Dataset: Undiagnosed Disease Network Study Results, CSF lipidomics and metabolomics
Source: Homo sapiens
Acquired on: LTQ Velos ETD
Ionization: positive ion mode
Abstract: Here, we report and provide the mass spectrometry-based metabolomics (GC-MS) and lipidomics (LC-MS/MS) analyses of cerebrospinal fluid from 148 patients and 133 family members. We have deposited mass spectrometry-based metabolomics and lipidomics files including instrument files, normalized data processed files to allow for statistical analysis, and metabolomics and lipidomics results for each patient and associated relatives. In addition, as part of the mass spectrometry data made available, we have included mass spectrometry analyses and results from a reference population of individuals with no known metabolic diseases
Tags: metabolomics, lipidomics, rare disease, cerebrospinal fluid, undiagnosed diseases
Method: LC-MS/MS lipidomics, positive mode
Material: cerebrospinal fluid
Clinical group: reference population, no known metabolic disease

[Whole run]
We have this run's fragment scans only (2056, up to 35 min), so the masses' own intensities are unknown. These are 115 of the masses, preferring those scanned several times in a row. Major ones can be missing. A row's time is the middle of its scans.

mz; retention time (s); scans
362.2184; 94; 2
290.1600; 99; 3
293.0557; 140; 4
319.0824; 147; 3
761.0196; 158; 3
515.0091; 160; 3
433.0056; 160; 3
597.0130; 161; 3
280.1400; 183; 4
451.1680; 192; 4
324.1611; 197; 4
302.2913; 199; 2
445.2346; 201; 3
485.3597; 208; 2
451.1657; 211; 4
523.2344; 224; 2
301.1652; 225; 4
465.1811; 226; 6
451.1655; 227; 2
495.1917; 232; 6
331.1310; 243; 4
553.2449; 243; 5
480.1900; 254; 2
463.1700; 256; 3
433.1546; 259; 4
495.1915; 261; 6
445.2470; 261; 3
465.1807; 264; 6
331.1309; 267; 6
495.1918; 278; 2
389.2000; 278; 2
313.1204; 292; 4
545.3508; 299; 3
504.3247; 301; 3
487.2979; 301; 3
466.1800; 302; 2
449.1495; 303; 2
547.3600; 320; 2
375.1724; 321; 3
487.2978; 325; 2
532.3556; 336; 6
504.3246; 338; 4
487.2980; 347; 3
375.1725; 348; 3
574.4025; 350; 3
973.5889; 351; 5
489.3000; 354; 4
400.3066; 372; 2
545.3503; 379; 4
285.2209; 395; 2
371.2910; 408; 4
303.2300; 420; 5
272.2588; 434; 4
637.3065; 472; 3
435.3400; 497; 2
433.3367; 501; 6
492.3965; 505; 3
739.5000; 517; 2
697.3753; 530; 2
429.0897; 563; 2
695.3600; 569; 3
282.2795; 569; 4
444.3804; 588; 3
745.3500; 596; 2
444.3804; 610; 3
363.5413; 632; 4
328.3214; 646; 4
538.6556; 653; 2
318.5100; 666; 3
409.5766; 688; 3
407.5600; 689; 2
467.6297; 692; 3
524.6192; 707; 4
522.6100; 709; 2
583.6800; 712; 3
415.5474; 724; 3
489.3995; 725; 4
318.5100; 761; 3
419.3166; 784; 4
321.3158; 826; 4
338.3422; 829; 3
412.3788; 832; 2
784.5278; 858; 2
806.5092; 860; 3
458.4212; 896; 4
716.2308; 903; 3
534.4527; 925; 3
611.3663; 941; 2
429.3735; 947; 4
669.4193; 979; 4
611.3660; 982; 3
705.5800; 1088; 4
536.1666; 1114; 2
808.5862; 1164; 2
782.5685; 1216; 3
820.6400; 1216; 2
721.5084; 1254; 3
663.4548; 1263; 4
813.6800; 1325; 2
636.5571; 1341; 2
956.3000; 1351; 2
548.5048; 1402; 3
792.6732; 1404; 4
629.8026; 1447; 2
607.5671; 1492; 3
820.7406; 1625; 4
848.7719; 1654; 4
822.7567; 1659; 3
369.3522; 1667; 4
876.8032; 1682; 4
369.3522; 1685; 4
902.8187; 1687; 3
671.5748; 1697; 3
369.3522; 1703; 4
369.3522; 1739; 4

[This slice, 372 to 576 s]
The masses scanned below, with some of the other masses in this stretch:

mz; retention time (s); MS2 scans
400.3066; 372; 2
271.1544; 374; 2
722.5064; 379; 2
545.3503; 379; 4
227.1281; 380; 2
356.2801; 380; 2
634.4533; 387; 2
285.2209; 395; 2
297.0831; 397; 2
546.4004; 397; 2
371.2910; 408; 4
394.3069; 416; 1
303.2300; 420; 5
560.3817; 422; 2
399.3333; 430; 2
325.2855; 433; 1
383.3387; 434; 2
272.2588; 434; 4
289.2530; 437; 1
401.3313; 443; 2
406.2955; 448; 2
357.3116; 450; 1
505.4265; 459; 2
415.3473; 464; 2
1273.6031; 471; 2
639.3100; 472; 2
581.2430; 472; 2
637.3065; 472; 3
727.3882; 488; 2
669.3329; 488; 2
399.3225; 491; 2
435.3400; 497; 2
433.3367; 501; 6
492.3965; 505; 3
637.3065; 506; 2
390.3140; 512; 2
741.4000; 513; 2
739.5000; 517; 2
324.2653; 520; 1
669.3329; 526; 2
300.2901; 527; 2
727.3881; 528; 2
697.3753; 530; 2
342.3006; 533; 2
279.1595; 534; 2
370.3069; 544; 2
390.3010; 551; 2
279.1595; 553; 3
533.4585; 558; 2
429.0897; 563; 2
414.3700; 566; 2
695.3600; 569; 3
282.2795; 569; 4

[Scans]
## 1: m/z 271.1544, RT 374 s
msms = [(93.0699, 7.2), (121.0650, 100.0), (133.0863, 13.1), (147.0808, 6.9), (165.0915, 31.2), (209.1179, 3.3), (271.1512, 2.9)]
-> Composition C14H23O5+; not identified further. Confidence 1.00. Likely class: Phenol ethers.
Peak formulas, by exact mass: 93.0699 C7H9+ | 121.0650 C8H9O+ | 133.0863 C6H13O3+ | 147.0808 C10H11O+ | 165.0915 C10H13O2+

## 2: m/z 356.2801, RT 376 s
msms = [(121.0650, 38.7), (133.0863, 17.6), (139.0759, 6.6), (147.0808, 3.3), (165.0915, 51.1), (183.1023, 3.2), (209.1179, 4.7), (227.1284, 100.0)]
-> Composition C20H38NO4+; not identified further. Confidence 1.00. Likely class: Benzene and substituted derivatives.
Peak formulas, by exact mass: 121.0650 C8H9O+ | 139.0759 C8H11O2+ | 165.0915 C10H13O2+ | 227.1284 C12H19O4+

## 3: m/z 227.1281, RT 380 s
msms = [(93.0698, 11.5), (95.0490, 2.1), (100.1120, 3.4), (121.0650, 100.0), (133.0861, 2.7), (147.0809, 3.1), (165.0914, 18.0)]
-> Composition C12H19O4+; not identified further. Confidence 1.00.
Peak formulas, by exact mass: 93.0698 C7H9+ | 121.0650 C8H9O+ | 165.0914 C10H13O2+

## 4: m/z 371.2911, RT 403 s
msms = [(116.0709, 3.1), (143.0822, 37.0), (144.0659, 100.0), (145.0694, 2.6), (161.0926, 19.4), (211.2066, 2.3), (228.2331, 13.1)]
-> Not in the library, but it fragments like Ornithine-C14:0 (CCCCCCCCCCCCCC(=O)NC(CCCN)C(=O)O) offset by +27.9949 = +CO. That gives C20H38N2O4 ([M+H]+). Treat the relationship as a lead only.
Peak formulas, by exact mass: 116.0709 C5H10NO2+ | 143.0822 C6H11N2O2+ | 144.0659 C6H10NO3+ | 161.0926 C6H13N2O3+ | 211.2066 C14H27O+ | 228.2331 C14H30NO+

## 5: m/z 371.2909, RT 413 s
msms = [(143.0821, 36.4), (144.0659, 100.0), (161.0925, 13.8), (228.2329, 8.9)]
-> C20H39N2O4+; most likely C20H38N2O4 as [M+H]+. No structure assigned. Confidence 1.00. Likely class: Carboxylic acids and derivatives.
Possible structures for C20H38N2O4 [M+H]+ (probability): CCCCCCCCCCCCCC(=O)NC(CCC(N)=O)C(=O)OC (in silico), p=0.23 | something else, p=0.77
Peak formulas, by exact mass: 143.0821 C6H11N2O2+ | 144.0659 C6H10NO3+ | 161.0925 C6H13N2O3+ | 228.2329 C14H30NO+

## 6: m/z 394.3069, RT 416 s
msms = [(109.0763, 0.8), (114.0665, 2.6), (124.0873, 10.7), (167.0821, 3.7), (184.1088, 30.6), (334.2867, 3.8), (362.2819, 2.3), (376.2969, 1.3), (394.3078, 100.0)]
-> C22H40N3O3+; most likely C22H39N3O3 as [M+H]+. No structure assigned. Confidence 0.99. Likely class: Carboxylic acids and derivatives.
Possible structures for C22H39N3O3 [M+H]+ (probability): CCCCCCCCCCCCCC(=O)NC(Cc1cncn1C)C(=O)OC (in silico), p=0.20 | something else, p=0.80
Peak formulas, by exact mass: 114.0665 C4H8N3O+ | 124.0873 C6H10N3+ | 167.0821 C8H11N2O2+ | 184.1088 C8H14N3O2+ | 334.2867 C20H36N3O+ | 362.2819 C21H36N3O2+ | 376.2969 C22H38N3O2+ | 394.3078 C22H40N3O3+ precursor

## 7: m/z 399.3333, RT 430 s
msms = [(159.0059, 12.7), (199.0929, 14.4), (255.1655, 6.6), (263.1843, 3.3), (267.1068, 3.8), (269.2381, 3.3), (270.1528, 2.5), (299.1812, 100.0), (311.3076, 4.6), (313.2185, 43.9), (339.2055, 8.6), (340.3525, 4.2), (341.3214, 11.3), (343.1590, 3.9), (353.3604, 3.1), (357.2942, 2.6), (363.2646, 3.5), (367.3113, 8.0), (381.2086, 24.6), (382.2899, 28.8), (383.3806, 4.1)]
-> Composition C21H43N4O3+; not identified further. A better scan would help confirm this.

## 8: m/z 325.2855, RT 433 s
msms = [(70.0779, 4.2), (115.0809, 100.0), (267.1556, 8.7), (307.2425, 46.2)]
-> Tentative composition C19H37N2O2+. Much of the strong signal is not assigned to this ion.

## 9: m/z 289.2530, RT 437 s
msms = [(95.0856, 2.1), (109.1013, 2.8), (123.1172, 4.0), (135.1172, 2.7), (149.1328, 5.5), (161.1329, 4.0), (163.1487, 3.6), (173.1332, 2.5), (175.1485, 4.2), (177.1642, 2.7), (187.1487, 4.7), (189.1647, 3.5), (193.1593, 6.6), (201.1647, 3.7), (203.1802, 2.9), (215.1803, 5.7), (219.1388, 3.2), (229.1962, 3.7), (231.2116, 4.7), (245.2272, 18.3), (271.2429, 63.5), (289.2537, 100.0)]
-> Composition C20H33O+; not identified further. Confidence 1.00.
Peak formulas, by exact mass: 109.1013 C8H13+ | 123.1172 C9H15+ | 135.1172 C10H15+ | 149.1328 C11H17+ | 161.1329 C12H17+ | 163.1487 C12H19+ | 175.1485 C13H19+ | 177.1642 C13H21+ | 187.1487 C14H19+ | 189.1647 C14H21+ | 193.1593 C13H21O+ | 201.1647 C15H21+ | 203.1802 C15H23+ | 215.1803 C16H23+ | 229.1962 C17H25+ | 231.2116 C17H27+ | 245.2272 C18H29+ | 271.2429 C20H31+ | 289.2537 C20H33O+ precursor

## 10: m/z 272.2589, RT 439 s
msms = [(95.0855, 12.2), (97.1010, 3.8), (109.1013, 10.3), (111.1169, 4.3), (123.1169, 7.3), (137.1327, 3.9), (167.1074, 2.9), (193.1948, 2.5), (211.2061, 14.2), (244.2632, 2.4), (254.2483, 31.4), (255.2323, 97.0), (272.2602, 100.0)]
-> C16H33NO2, [M+H]+: Myristoyl Ethanolamide or an isomer (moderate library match). C(C)CCCCCCCCCCCC(=O)NCCO The spectrum does not place double bonds or branches. (Organic nitrogen compounds > Organonitrogen compounds).
Peak formulas, by exact mass: 95.0855 C7H11+ | 97.1010 C7H13+ | 109.1013 C8H13+ | 111.1169 C8H15+ | 123.1169 C9H15+ | 211.2061 C14H27O+ | 254.2483 C16H32NO+ | 255.2323 C16H31O2+ | 272.2602 C16H34NO2+ precursor

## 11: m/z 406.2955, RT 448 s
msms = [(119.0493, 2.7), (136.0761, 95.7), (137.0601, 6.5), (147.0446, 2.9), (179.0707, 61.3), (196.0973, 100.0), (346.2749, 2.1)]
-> Composition C24H40NO4+; not identified further. Confidence 1.00. Likely class: Carboxylic acids and derivatives.
Peak formulas, by exact mass: 136.0761 C8H10NO+ | 137.0601 C8H9O2+ | 179.0707 C10H11O3+ | 196.0973 C10H14NO3+

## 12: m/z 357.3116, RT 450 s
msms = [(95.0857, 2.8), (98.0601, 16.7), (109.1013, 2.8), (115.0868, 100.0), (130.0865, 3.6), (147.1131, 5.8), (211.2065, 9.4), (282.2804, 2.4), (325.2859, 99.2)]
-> Composition C20H41N2O3+; not identified further. Confidence 0.98.
Peak formulas, by exact mass: 98.0601 C5H8NO+ | 115.0868 C5H11N2O+ | 147.1131 C6H15N2O2+ | 211.2065 C14H27O+ | 325.2859 C19H37N2O2+

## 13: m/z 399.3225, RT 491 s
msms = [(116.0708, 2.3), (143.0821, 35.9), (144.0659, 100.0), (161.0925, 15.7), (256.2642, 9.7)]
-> C22H43N2O4+; most likely C22H42N2O4 as [M+H]+. No structure assigned. Confidence 0.76. Likely class: Carboxylic acids and derivatives.
Possible structures for C22H42N2O4 [M+H]+ (probability): 2-(hexadecanoylamino)-5-(methylamino)-5-oxopentanoic acid, CCCCCCCCCCCCCCCC(=O)NC(CCC(=O)NC)C(=O)O, p=0.07 | methyl (2S)-5-amino-2-(hexadecanoylamino)-5-oxopentanoate, CCCCCCCCCCCCCCCC(=O)NC(CCC(N)=O)C(=O)OC, p=0.07 | something else, p=0.86
Peak formulas, by exact mass: 143.0821 C6H11N2O2+ | 144.0659 C6H10NO3+ | 161.0925 C6H13N2O3+ | 256.2642 C16H34NO+

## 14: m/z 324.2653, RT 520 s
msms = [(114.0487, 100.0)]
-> Tentative composition C18H34N3O2+. Much of the strong signal is not assigned to this ion.

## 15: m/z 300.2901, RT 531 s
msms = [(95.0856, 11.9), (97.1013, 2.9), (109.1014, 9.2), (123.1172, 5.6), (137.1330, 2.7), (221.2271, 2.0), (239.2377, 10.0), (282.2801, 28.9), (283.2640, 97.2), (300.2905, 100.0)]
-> Likely Palmitoylethanolamide, CCCCCCCCCCCCCCCC(=O)NCCO or a close isomer (C18H37NO2, [M+H]+). Confidence 0.75. Likely class: Organonitrogen compounds.
Peak formulas, by exact mass: 95.0856 C7H11+ | 109.1014 C8H13+ | 123.1172 C9H15+ | 239.2377 C16H31O+ | 282.2801 C18H36NO+ | 283.2640 C18H35O2+ | 300.2905 C18H38NO2+ precursor

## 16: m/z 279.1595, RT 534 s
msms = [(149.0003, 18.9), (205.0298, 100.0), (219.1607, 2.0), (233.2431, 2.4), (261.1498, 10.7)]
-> Composition C16H23O4+; not identified further. A better scan would help confirm this. Much of the strong signal is not assigned to this ion.

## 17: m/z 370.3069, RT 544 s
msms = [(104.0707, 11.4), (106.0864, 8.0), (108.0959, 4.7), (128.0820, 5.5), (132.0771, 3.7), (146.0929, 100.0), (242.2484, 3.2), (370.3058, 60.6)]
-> Formula candidates: C20H40N3O3+ 0.85. The first would be C20H39N3O3 as [M+H]+. Under C20H40N3O3+: peaks explained: 146.0929 C5H12N3O2+, 128.0820 C5H10N3O+, 106.0864 C4H12NO2+, 104.0707 C4H10NO2+. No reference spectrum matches.

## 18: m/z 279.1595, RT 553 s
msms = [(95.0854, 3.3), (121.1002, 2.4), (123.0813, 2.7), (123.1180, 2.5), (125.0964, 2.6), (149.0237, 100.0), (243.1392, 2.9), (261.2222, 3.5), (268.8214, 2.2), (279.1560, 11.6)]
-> [M+H]+ of C16H22O4; a weak lead is Dibutyl phthalate, CCCCOC(=O)c1ccccc1C(=O)OCCCC or something close to it. Confidence 0.51. Likely class: Benzene and substituted derivatives.
Peak formulas, by exact mass: 149.0237 C8H5O3+

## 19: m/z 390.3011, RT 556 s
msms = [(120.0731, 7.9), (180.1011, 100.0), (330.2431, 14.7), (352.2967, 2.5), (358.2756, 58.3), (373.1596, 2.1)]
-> Tentative composition C24H40NO3+. A better scan would help confirm this.

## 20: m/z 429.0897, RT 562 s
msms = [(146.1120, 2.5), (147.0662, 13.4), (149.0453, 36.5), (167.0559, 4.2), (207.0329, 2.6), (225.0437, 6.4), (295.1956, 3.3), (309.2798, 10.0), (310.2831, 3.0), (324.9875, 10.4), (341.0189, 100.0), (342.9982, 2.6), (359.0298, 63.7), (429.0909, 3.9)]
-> Reads as siloxane background ion. Confidence 0.95.

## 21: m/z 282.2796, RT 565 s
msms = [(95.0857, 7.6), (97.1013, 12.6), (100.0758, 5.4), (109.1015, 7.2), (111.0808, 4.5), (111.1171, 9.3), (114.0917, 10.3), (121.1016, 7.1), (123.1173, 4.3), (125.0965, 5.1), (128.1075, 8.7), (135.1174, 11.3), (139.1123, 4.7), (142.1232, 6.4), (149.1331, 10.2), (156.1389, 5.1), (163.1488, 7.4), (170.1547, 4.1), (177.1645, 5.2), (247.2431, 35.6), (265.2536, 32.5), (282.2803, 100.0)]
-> A weak lead: FA 18:1 amide, C18H35NO, [M+H]+. Confidence 0.53.
Peak formulas, by exact mass: 95.0857 C7H11+ | 97.1013 C7H13+ | 100.0758 C5H10NO+ | 109.1015 C8H13+ | 111.0808 C7H11O+ | 111.1171 C8H15+ | 114.0917 C6H12NO+ | 121.1016 C9H13+ | 123.1173 C9H15+ | 125.0965 C8H13O+ | 128.1075 C7H14NO+ | 135.1174 C10H15+ | 139.1123 C9H15O+ | 142.1232 C8H16NO+ | 149.1331 C11H17+ | 156.1389 C9H18NO+ | 170.1547 C10H20NO+ | 247.2431 C18H31+ | 265.2536 C18H33O+ | 282.2803 C18H36NO+ precursor

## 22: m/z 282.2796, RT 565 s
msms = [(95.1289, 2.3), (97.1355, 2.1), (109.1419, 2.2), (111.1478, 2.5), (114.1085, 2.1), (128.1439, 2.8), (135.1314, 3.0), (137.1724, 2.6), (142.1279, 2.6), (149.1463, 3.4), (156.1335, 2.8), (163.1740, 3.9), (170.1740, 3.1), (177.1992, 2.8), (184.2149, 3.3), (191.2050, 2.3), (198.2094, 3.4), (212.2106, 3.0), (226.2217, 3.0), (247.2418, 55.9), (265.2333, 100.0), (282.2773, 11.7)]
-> Tentative composition C18H36NO+. Much of the strong signal is not assigned to this ion.

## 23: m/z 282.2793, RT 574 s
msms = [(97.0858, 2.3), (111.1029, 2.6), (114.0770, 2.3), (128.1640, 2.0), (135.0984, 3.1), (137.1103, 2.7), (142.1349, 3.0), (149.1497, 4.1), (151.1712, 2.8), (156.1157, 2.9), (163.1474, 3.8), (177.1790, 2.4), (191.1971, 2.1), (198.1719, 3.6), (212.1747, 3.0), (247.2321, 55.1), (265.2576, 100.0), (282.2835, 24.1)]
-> Tentative composition C18H36NO+. A better scan would help confirm this. Much of the strong signal is not assigned to this ion.

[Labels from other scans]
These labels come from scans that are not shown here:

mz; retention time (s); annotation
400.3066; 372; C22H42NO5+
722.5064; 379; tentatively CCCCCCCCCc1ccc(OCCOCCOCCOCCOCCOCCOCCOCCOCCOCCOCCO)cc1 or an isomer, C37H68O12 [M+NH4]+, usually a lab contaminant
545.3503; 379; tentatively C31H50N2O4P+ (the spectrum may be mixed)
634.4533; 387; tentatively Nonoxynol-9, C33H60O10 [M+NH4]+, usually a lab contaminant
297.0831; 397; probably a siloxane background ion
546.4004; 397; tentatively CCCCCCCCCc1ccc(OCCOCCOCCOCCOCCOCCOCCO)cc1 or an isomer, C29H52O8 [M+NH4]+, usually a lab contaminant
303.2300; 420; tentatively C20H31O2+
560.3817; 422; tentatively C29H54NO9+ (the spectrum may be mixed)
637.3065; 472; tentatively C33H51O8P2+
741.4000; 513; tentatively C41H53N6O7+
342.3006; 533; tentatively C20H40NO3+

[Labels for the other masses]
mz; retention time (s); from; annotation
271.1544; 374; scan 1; C14H23O5+
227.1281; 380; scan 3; C12H19O4+
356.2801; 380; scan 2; C20H38NO4+
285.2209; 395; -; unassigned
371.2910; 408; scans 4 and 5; probably C20H38N2O4 [M+H]+
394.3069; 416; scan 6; probably C22H39N3O3 [M+H]+
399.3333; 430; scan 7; probably C21H43N4O3+
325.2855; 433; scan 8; tentatively C19H37N2O2+ (the spectrum may be mixed)
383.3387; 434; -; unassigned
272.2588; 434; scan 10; tentatively Myristoyl Ethanolamide or an isomer, C16H33NO2 [M+H]+
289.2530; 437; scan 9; C20H33O+
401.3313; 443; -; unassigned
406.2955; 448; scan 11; C24H40NO4+
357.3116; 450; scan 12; C20H41N2O3+
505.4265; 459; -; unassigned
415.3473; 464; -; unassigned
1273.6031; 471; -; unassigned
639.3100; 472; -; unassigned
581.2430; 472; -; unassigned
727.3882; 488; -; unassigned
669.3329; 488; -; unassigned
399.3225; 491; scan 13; probably C22H42N2O4 [M+H]+
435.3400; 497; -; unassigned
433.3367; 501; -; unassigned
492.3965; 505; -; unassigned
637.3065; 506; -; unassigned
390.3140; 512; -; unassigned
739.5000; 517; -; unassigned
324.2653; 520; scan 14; tentatively C18H34N3O2+ (the spectrum may be mixed)
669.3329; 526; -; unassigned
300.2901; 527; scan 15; likely Palmitoylethanolamide or an isomer, C18H37NO2 [M+H]+
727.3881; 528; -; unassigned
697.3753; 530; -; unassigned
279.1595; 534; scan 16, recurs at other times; probably C16H23O4+ (the spectrum may be mixed) (perhaps background, or a peak's tail)
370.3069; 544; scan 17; unassigned
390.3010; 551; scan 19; tentatively C24H40NO3+
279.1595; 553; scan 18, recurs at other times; tentatively Dibutyl phthalate or an isomer, C16H22O4 [M+H]+, usually a lab contaminant (perhaps background, or a peak's tail)
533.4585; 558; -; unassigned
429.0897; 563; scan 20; probably a siloxane background ion
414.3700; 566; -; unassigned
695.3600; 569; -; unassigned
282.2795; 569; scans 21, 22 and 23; tentatively FA 18:1 amide, C18H35NO [M+H]+, usually a lab contaminant